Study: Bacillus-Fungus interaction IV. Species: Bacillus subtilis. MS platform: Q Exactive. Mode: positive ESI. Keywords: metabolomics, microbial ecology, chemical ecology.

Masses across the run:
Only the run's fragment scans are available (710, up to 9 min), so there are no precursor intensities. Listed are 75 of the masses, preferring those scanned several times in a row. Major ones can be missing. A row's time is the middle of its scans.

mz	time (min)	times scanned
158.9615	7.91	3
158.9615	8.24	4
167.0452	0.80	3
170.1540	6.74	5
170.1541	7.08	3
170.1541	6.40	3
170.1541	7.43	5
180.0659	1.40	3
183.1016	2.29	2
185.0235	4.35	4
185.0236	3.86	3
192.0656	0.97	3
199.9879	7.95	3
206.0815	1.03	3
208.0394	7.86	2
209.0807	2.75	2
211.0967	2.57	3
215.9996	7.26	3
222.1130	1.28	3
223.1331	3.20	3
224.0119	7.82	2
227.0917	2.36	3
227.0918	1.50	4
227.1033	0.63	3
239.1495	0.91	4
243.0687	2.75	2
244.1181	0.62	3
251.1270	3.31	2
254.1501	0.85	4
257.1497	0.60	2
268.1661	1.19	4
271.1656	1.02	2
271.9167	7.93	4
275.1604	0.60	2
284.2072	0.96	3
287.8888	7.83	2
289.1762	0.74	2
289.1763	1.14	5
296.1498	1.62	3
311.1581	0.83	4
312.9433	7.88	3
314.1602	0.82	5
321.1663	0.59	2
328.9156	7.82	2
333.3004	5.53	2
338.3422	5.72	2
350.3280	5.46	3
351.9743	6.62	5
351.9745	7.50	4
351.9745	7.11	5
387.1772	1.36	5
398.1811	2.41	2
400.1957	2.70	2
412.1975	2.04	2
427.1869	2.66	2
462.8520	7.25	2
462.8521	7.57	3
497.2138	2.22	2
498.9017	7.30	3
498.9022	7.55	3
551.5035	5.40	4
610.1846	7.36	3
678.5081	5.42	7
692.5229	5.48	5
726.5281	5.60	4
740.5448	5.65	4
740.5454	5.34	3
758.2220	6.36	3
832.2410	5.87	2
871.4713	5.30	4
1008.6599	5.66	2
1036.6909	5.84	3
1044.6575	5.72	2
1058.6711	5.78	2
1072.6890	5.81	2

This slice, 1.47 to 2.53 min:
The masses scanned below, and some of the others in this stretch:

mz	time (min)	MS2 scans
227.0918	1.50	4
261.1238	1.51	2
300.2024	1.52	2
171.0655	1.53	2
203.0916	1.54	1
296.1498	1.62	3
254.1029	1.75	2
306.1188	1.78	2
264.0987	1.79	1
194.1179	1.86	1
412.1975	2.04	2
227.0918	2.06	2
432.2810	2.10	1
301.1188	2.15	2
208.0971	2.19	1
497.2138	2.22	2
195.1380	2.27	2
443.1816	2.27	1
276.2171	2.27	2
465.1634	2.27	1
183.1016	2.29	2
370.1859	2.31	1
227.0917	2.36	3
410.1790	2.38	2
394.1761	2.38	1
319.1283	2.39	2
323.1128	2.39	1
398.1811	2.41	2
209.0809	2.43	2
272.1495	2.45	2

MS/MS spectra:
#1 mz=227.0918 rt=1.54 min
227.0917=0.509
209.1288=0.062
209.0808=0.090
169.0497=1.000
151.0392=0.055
Tentative composition C11H15O5+. Confidence 0.64.
Fragment ions: m/z 151.0392 C8H7O3+ (C3H8O2 lost); m/z 169.0497 C8H9O4+ (C3H6O lost); m/z 209.0808 C11H13O4+ (H2O lost); m/z 227.0917 C11H15O5+ (precursor)
Ranked candidates for C11H14O5 [M+H]+: 2,6-dimethoxy-1-acetonylquinol, COC1=CC(=O)C=C(OC)C1(O)CC(C)=O, p=0.41; none of these, p=0.59

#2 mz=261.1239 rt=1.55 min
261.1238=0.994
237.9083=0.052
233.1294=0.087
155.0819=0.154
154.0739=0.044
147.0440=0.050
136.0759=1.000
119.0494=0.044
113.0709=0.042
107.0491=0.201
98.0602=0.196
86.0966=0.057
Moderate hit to cyclo(tyrosyl-prolyl), O=C1C(Cc2ccc(O)cc2)N=C(O)C2CCCN12; C14H16N2O3 as [M+H]+. The formula is firmer than the structure. Compound class: Organic acids and derivatives / Carboxylic acids and derivatives.
Fragment ions: m/z 98.0602 C5H8NO+ (C9H9NO2 lost); m/z 107.0491 C7H7O+ (C7H10N2O2 lost); m/z 113.0709 C5H9N2O+ (C9H8O2 lost); m/z 119.0494 C8H7O+ (C6H10N2O2 lost); m/z 136.0759 C8H10NO+ (C6H7NO2 lost); m/z 147.0440 C9H7O2+ (C5H10N2O lost); m/z 155.0819 C7H11N2O2+ (C7H6O lost); m/z 233.1294 C13H17N2O2+ (CO lost); m/z 261.1238 C14H17N2O3+ (precursor)

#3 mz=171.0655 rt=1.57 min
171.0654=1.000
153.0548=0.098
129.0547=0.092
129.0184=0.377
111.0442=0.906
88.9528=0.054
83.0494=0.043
The ion is C8H11O4+. Confidence 1.00.
Fragment ions: m/z 83.0494 C5H7O+ (C3H4O3 lost); m/z 111.0442 C6H7O2+ (C2H4O2 lost); m/z 129.0184 C5H5O4+ (C3H6 lost); m/z 129.0547 C6H9O3+ (C2H2O lost); m/z 153.0548 C8H9O3+ (H2O lost); m/z 171.0654 C8H11O4+ (precursor)

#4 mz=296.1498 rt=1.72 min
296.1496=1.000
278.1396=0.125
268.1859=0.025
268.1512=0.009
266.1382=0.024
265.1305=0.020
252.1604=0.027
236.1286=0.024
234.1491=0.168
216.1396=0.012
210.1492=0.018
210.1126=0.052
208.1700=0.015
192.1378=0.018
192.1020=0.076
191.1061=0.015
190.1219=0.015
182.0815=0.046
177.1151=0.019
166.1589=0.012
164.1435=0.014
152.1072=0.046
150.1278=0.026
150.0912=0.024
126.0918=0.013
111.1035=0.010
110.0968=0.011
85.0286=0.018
Ion C15H22NO5+, likely [M+H]+ of C15H21NO5; structure open. Confidence 0.79.
Fragment ions: m/z 85.0286 C4H5O2+; m/z 110.0968 C7H12N+ (C8H10O5 lost); m/z 126.0918 C7H12NO+ (C8H10O4 lost); m/z 150.0912 C9H12NO+ (C6H10O4 lost); m/z 150.1278 C10H16N+ (C5H6O5 lost); m/z 152.1072 C9H14NO+ (C6H8O4 lost); m/z 164.1435 C11H18N+ (C4H4O5 lost); m/z 166.1589 C11H20N+ (C4H2O5 lost); m/z 177.1151 C11H15NO+•; m/z 182.0815 C9H12NO3+ (C6H10O2 lost); m/z 190.1219 C12H16NO+ (C3H6O4 lost); m/z 191.1061 C12H15O2+ (C3H7NO3 lost); m/z 192.1020 C11H14NO2+ (C4H8O3 lost); m/z 192.1378 C12H18NO+ (C3H4O4 lost); m/z 208.1700 C13H22NO+ (C2O4 lost); m/z 210.1126 C11H16NO3+ (C4H6O2 lost); m/z 210.1492 C12H20NO2+ (C3H2O3 lost); m/z 234.1491 C14H20NO2+ (CH2O3 lost); m/z 236.1286 C13H18NO3+ (C2H4O2 lost); m/z 252.1604 C14H22NO3+ (CO2 lost); m/z 265.1305 C14H19NO4+•; m/z 266.1382 C14H20NO4+ (CH2O lost); m/z 278.1396 C15H20NO4+ (H2O lost); m/z 296.1496 C15H22NO5+ (precursor)

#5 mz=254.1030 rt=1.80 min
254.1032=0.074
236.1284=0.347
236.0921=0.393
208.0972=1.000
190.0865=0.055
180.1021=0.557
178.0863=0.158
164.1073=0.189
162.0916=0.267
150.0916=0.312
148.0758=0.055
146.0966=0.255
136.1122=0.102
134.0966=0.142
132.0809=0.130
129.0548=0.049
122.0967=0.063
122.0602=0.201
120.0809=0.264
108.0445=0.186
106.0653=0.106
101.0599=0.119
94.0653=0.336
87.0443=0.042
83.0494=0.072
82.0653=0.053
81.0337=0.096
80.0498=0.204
Ion C12H16NO5+, likely [M+H]+ of C12H15NO5; structure open. Confidence 0.93.
Fragment ions: m/z 80.0498 C5H6N+ (C7H10O5 lost); m/z 81.0337 C5H5O+ (C7H11NO4 lost); m/z 82.0653 C5H8N+ (C7H8O5 lost); m/z 83.0494 C5H7O+ (C7H9NO4 lost); m/z 87.0443 C4H7O2+ (C8H9NO3 lost); m/z 94.0653 C6H8N+ (C6H8O5 lost); m/z 101.0599 C5H9O2+ (C7H7NO3 lost); m/z 106.0653 C7H8N+ (C5H8O5 lost); m/z 108.0445 C6H6NO+ (C6H10O4 lost); m/z 120.0809 C8H10N+ (C4H6O5 lost); m/z 122.0602 C7H8NO+ (C5H8O4 lost); m/z 122.0967 C8H12N+ (C4H4O5 lost); m/z 129.0548 C6H9O3+ (C6H7NO2 lost); m/z 132.0809 C9H10N+ (C3H6O5 lost); m/z 134.0966 C9H12N+ (C3H4O5 lost); m/z 136.1122 C9H14N+ (C3H2O5 lost); m/z 146.0966 C10H12N+ (C2H4O5 lost); m/z 148.0758 C9H10NO+ (C3H6O4 lost); m/z 150.0916 C9H12NO+ (C3H4O4 lost); m/z 162.0916 C10H12NO+ (C2H4O4 lost); m/z 164.1073 C10H14NO+ (C2H2O4 lost); m/z 178.0863 C10H12NO2+ (C2H4O3 lost); m/z 180.1021 C10H14NO2+ (C2H2O3 lost); m/z 190.0865 C11H12NO2+ (CH2O2 + H2O lost); m/z 208.0972 C11H14NO3+ (CH2O2 lost); m/z 236.0921 C12H14NO4+ (H2O lost); m/z 254.1032 C12H16NO5+ (precursor)
Ranked candidates for C12H15NO5 [M+H]+: O=Cc1ccc(CO)n1CCCCC(=O)C(=O)O (in silico), p=0.07; 2-(2-formylpyrrol-1-yl)heptanedioic acid, O=Cc1cccn1C(CCCCC(=O)O)C(=O)O, p=0.04; none of these, p=0.89

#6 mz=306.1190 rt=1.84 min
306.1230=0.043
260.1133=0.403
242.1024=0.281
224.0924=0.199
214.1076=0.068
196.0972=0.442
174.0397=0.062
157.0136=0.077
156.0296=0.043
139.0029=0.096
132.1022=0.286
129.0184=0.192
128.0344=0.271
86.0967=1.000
The ion is C12H20NO8+. Confidence 1.00. Likely class: Carboxylic acids and derivatives.
Fragment ions: m/z 86.0967 C5H12N+; m/z 128.0344 C5H6NO3+ (C7H14O5 lost); m/z 129.0184 C5H5O4+ (C7H15NO4 lost); m/z 132.1022 C6H14NO2+ (C6H6O6 lost); m/z 156.0296 C6H6NO4+ (C6H14O4 lost); m/z 157.0136 C6H5O5+ (C6H15NO3 lost); m/z 174.0397 C6H8NO5+ (C6H12O3 lost); m/z 196.0972 C10H14NO3+ (C2H6O5 lost); m/z 214.1076 C10H16NO4+ (C2H4O4 lost); m/z 224.0924 C11H14NO4+; m/z 242.1024 C11H16NO5+ (CH2O2 + H2O lost); m/z 260.1133 C11H18NO6+ (CH2O2 lost)

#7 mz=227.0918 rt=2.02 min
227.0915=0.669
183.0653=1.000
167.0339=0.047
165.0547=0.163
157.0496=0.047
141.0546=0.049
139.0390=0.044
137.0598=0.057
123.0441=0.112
The ion is C11H15O5+. Confidence 1.00.
Fragment ions: m/z 123.0441 C7H7O2+ (C4H8O3 lost); m/z 137.0598 C8H9O2+ (C3H6O3 lost); m/z 139.0390 C7H7O3+ (C4H8O2 lost); m/z 141.0546 C7H9O3+ (C4H6O2 lost); m/z 157.0496 C7H9O4+ (C4H6O lost); m/z 165.0547 C9H9O3+ (C2H6O2 lost); m/z 167.0339 C8H7O4+ (C3H8O lost); m/z 183.0653 C9H11O4+ (C2H4O lost); m/z 227.0915 C11H15O5+ (precursor)

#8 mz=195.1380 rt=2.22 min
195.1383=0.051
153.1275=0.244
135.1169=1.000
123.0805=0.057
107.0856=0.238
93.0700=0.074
The ion is C12H19O2+. Confidence 1.00.
Fragment ions: m/z 93.0700 C7H9+ (C5H10O2 lost); m/z 107.0856 C8H11+ (C4H8O2 lost); m/z 123.0805 C8H11O+ (C4H8O lost); m/z 135.1169 C10H15+ (C2H4O2 lost); m/z 153.1275 C10H17O+ (C2H2O lost); m/z 195.1383 C12H19O2+ (precursor)

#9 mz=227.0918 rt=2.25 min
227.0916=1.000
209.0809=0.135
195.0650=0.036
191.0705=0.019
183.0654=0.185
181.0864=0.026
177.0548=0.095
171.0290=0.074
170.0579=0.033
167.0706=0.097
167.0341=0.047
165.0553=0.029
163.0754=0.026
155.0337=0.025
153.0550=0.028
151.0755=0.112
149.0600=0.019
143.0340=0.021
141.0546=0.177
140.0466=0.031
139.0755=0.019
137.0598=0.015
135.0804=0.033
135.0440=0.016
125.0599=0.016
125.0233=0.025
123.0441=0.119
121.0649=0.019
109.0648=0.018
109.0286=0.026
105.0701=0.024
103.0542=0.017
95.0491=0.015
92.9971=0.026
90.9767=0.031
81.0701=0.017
Ion C11H15O5+, likely [M+H]+ of C11H14O5; structure open. Confidence 0.94.
Fragment ions: m/z 81.0701 C6H9+ (C5H6O5 lost); m/z 95.0491 C6H7O+ (C5H8O4 lost); m/z 103.0542 C8H7+ (C3H8O5 lost); m/z 105.0701 C8H9+ (C3H6O5 lost); m/z 109.0286 C6H5O2+ (C5H10O3 lost); m/z 109.0648 C7H9O+ (C4H6O4 lost); m/z 121.0649 C8H9O+ (C3H6O4 lost); m/z 123.0441 C7H7O2+ (C4H8O3 lost); m/z 125.0233 C6H5O3+ (C5H10O2 lost); m/z 125.0599 C7H9O2+ (C4H6O3 lost); m/z 135.0440 C8H7O2+ (C3H8O3 lost); m/z 135.0804 C9H11O+ (C2H4O4 lost); m/z 137.0598 C8H9O2+ (C3H6O3 lost); m/z 139.0755 C8H11O2+ (C3H4O3 lost); m/z 140.0466 C7H8O3+•; m/z 141.0546 C7H9O3+ (C4H6O2 lost); m/z 143.0340 C6H7O4+ (C5H8O lost); m/z 149.0600 C9H9O2+ (C2H6O3 lost); m/z 151.0755 C9H11O2+ (C2H4O3 lost); m/z 153.0550 C8H9O3+ (C3H6O2 lost); m/z 155.0337 C7H7O4+ (C4H8O lost); m/z 163.0754 C10H11O2+ (CH2O2 + H2O lost); m/z 165.0553 C9H9O3+ (C2H6O2 lost); m/z 167.0341 C8H7O4+ (C3H8O lost); m/z 167.0706 C9H11O3+ (C2H4O2 lost); m/z 170.0579 C8H10O4+•; m/z 171.0290 C7H7O5+ (C4H8 lost); m/z 177.0548 C10H9O3+; m/z 181.0864 C10H13O3+ (CH2O2 lost); m/z 183.0654 C9H11O4+ (C2H4O lost); m/z 191.0705 C11H11O3+ (2 H2O lost); m/z 195.0650 C10H11O4+ (CH4O lost); m/z 209.0809 C11H13O4+ (H2O lost); m/z 227.0916 C11H15O5+ (precursor)
Ranked candidates for C11H14O5 [M+H]+: pyrenocine B, COc1cc(=O)oc(C)c1C(=O)CC(C)O, p=0.28; Isochlamydosporol, COc1cc(=O)oc2c1C(O)OC(C)C2C, p=0.09; none of these, p=0.63

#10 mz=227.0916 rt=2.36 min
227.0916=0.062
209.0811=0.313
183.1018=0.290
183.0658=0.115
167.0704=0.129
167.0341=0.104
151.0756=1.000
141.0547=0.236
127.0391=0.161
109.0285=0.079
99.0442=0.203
Ion C11H15O5+, likely [M+H]+ of C11H14O5; structure open. Confidence 0.88.
Fragment ions: m/z 99.0442 C5H7O2+ (C6H8O3 lost); m/z 109.0285 C6H5O2+ (C5H10O3 lost); m/z 127.0391 C6H7O3+ (C5H8O2 lost); m/z 141.0547 C7H9O3+ (C4H6O2 lost); m/z 151.0756 C9H11O2+ (C2H4O3 lost); m/z 167.0341 C8H7O4+ (C3H8O lost); m/z 167.0704 C9H11O3+ (C2H4O2 lost); m/z 183.0658 C9H11O4+ (C2H4O lost); m/z 183.1018 C10H15O3+ (CO2 lost); m/z 209.0811 C11H13O4+ (H2O lost); m/z 227.0916 C11H15O5+ (precursor)
Ranked candidates for C11H14O5 [M+H]+: COC1=CC(=O)OC2(C)OCC(C)C(O)=C12, p=0.18; Sarracenin, COC(=O)C1=COC2OC3CC1C2C(C)O3, p=0.11; COC(=O)C1=COC2OC3OC(C)CC2C13, p=0.06; COC(=O)C1=COC(C)C2COC(=O)CC12, p=0.03; none of these, p=0.62

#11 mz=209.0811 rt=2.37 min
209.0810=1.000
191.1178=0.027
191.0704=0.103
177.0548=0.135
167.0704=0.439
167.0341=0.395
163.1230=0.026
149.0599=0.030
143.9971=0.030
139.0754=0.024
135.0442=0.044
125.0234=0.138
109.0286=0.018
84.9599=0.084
Appears at about the same time as scan 9, and the two masses fit one molecule, C11H14O5, as [M+H]+ there and [M+H-H2O]+ here. That would make the ion C11H13O4+.
Fragment ions: m/z 109.0286 C6H5O2+ (C5H8O2 lost); m/z 125.0234 C6H5O3+ (C5H8O lost); m/z 135.0442 C8H7O2+ (C3H6O2 lost); m/z 139.0754 C8H11O2+ (C3H2O2 lost); m/z 149.0599 C9H9O2+ (C2H4O2 lost); m/z 167.0341 C8H7O4+ (C3H6 lost); m/z 167.0704 C9H11O3+ (C2H2O lost); m/z 177.0548 C10H9O3+ (CH4O lost); m/z 191.0704 C11H11O3+ (H2O lost); m/z 209.0810 C11H13O4+ (precursor)

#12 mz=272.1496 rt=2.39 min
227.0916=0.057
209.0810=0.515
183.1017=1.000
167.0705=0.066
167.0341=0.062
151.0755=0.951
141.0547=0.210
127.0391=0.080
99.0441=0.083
The ion is C13H22NO5+. Confidence 1.00.
Fragment ions: m/z 99.0441 C5H7O2+ (C8H15NO3 lost); m/z 127.0391 C6H7O3+ (C7H15NO2 lost); m/z 141.0547 C7H9O3+ (C6H13NO2 lost); m/z 151.0755 C9H11O2+ (C4H11NO3 lost); m/z 167.0705 C9H11O3+ (C4H11NO2 lost); m/z 183.1017 C10H15O3+ (C3H7NO2 lost); m/z 209.0810 C11H13O4+; m/z 227.0916 C11H15O5+ (C2H7N lost)

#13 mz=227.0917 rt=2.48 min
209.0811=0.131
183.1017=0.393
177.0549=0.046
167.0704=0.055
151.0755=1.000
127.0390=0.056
Ion C11H15O5+, likely [M+H]+ of C11H14O5; structure open. Confidence 0.88.
Fragment ions: m/z 127.0390 C6H7O3+ (C5H8O2 lost); m/z 151.0755 C9H11O2+ (C2H4O3 lost); m/z 167.0704 C9H11O3+ (C2H4O2 lost); m/z 177.0549 C10H9O3+; m/z 183.1017 C10H15O3+ (CO2 lost); m/z 209.0811 C11H13O4+ (H2O lost)
Ranked candidates for C11H14O5 [M+H]+: COC1=CC(=O)OC2(C)OCC(C)C(O)=C12, p=0.18; Sarracenin, COC(=O)C1=COC2OC3CC1C2C(C)O3, p=0.11; COC(=O)C1=COC2OC3OC(C)CC2C13, p=0.06; COC(=O)C1=COC(C)C2COC(=O)CC12, p=0.03; none of these, p=0.62

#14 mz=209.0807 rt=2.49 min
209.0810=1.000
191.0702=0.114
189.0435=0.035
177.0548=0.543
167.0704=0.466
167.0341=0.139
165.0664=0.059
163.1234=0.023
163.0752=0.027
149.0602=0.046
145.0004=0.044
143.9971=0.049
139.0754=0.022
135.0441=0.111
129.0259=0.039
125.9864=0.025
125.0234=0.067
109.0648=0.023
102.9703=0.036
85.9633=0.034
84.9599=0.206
This mass peaks at the same time as that of scan 9, and the two masses fit one molecule, C11H14O5, as [M+H]+ there and [M+H-H2O]+ here. That would make the ion C11H13O4+.
Fragment ions: m/z 109.0648 C7H9O+ (C4H4O3 lost); m/z 125.0234 C6H5O3+ (C5H8O lost); m/z 135.0441 C8H7O2+ (C3H6O2 lost); m/z 139.0754 C8H11O2+ (C3H2O2 lost); m/z 149.0602 C9H9O2+ (C2H4O2 lost); m/z 163.0752 C10H11O2+ (CH2O2 lost); m/z 167.0341 C8H7O4+ (C3H6 lost); m/z 167.0704 C9H11O3+ (C2H2O lost); m/z 177.0548 C10H9O3+ (CH4O lost); m/z 191.0702 C11H11O3+ (H2O lost); m/z 209.0810 C11H13O4+ (precursor)

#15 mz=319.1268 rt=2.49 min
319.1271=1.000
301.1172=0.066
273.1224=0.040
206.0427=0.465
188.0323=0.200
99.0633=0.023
Ion C14H20N2NaO5+, likely [M+Na]+ of C14H20N2O5; structure open. Confidence 0.95. Likely class: Carboxylic acids and derivatives.
Fragment ions: m/z 188.0323 C8H7NNaO3+ (C6H13NO2 lost); m/z 206.0427 C8H9NNaO4+ (C6H11NO lost); m/z 273.1224 C13H18N2NaO3+ (CH2O2 lost); m/z 301.1172 C14H18N2NaO4+ (H2O lost); m/z 319.1271 C14H20N2NaO5+ (precursor)
Ranked candidates for C14H20N2O5 [M+Na]+: CCC(C)C(NC(=O)CCCN1C(=O)C=CC1=O)C(=O)O (in silico), p=0.06; CC(C)CC(NC(=O)CCCN1C(=O)C=CC1=O)C(=O)O (in silico), p=0.05; none of these, p=0.89

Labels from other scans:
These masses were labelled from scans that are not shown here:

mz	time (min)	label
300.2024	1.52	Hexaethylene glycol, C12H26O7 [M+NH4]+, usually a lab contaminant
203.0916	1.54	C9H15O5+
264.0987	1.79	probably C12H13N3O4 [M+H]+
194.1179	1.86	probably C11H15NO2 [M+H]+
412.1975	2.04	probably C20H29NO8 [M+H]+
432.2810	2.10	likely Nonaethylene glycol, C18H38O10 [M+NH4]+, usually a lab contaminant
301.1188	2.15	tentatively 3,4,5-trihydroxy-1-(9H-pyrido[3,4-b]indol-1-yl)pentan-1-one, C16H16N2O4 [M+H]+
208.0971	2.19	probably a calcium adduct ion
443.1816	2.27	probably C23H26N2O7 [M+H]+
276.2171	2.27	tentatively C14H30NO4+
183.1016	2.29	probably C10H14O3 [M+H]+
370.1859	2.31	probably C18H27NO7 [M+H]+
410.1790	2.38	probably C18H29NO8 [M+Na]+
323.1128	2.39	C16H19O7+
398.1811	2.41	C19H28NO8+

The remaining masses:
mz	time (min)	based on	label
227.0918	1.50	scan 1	tentatively C11H15O5+
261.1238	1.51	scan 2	tentatively cyclo(tyrosyl-prolyl) or an isomer, C14H16N2O3 [M+H]+
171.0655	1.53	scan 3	C8H11O4+
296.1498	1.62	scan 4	probably C15H21NO5 [M+H]+
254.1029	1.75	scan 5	probably C12H15NO5 [M+H]+
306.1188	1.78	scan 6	C12H20NO8+
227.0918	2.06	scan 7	C11H15O5+
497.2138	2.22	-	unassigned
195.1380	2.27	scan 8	C12H19O2+
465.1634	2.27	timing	probably [M+Na]+ of the molecule that gives 443.1816 (C23H26N2O7)
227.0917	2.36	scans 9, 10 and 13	probably C11H14O5 [M+H]+
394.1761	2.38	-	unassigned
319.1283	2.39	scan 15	probably C14H20N2O5 [M+Na]+
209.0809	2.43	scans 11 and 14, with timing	probably [M+H-H2O]+ of the molecule that gives 227.0917 (C11H14O5)
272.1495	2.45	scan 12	C13H22NO5+

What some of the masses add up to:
- At 2.27 min, 2 masses probably come from one molecule, C23H26N2O7: 443.1816 [M+H]+ and 465.1634 [M+Na]+.
- At 2.36 min, 2 masses probably come from one molecule, C11H14O5: 227.0917 [M+H]+ and 209.0809 [M+H-H2O]+.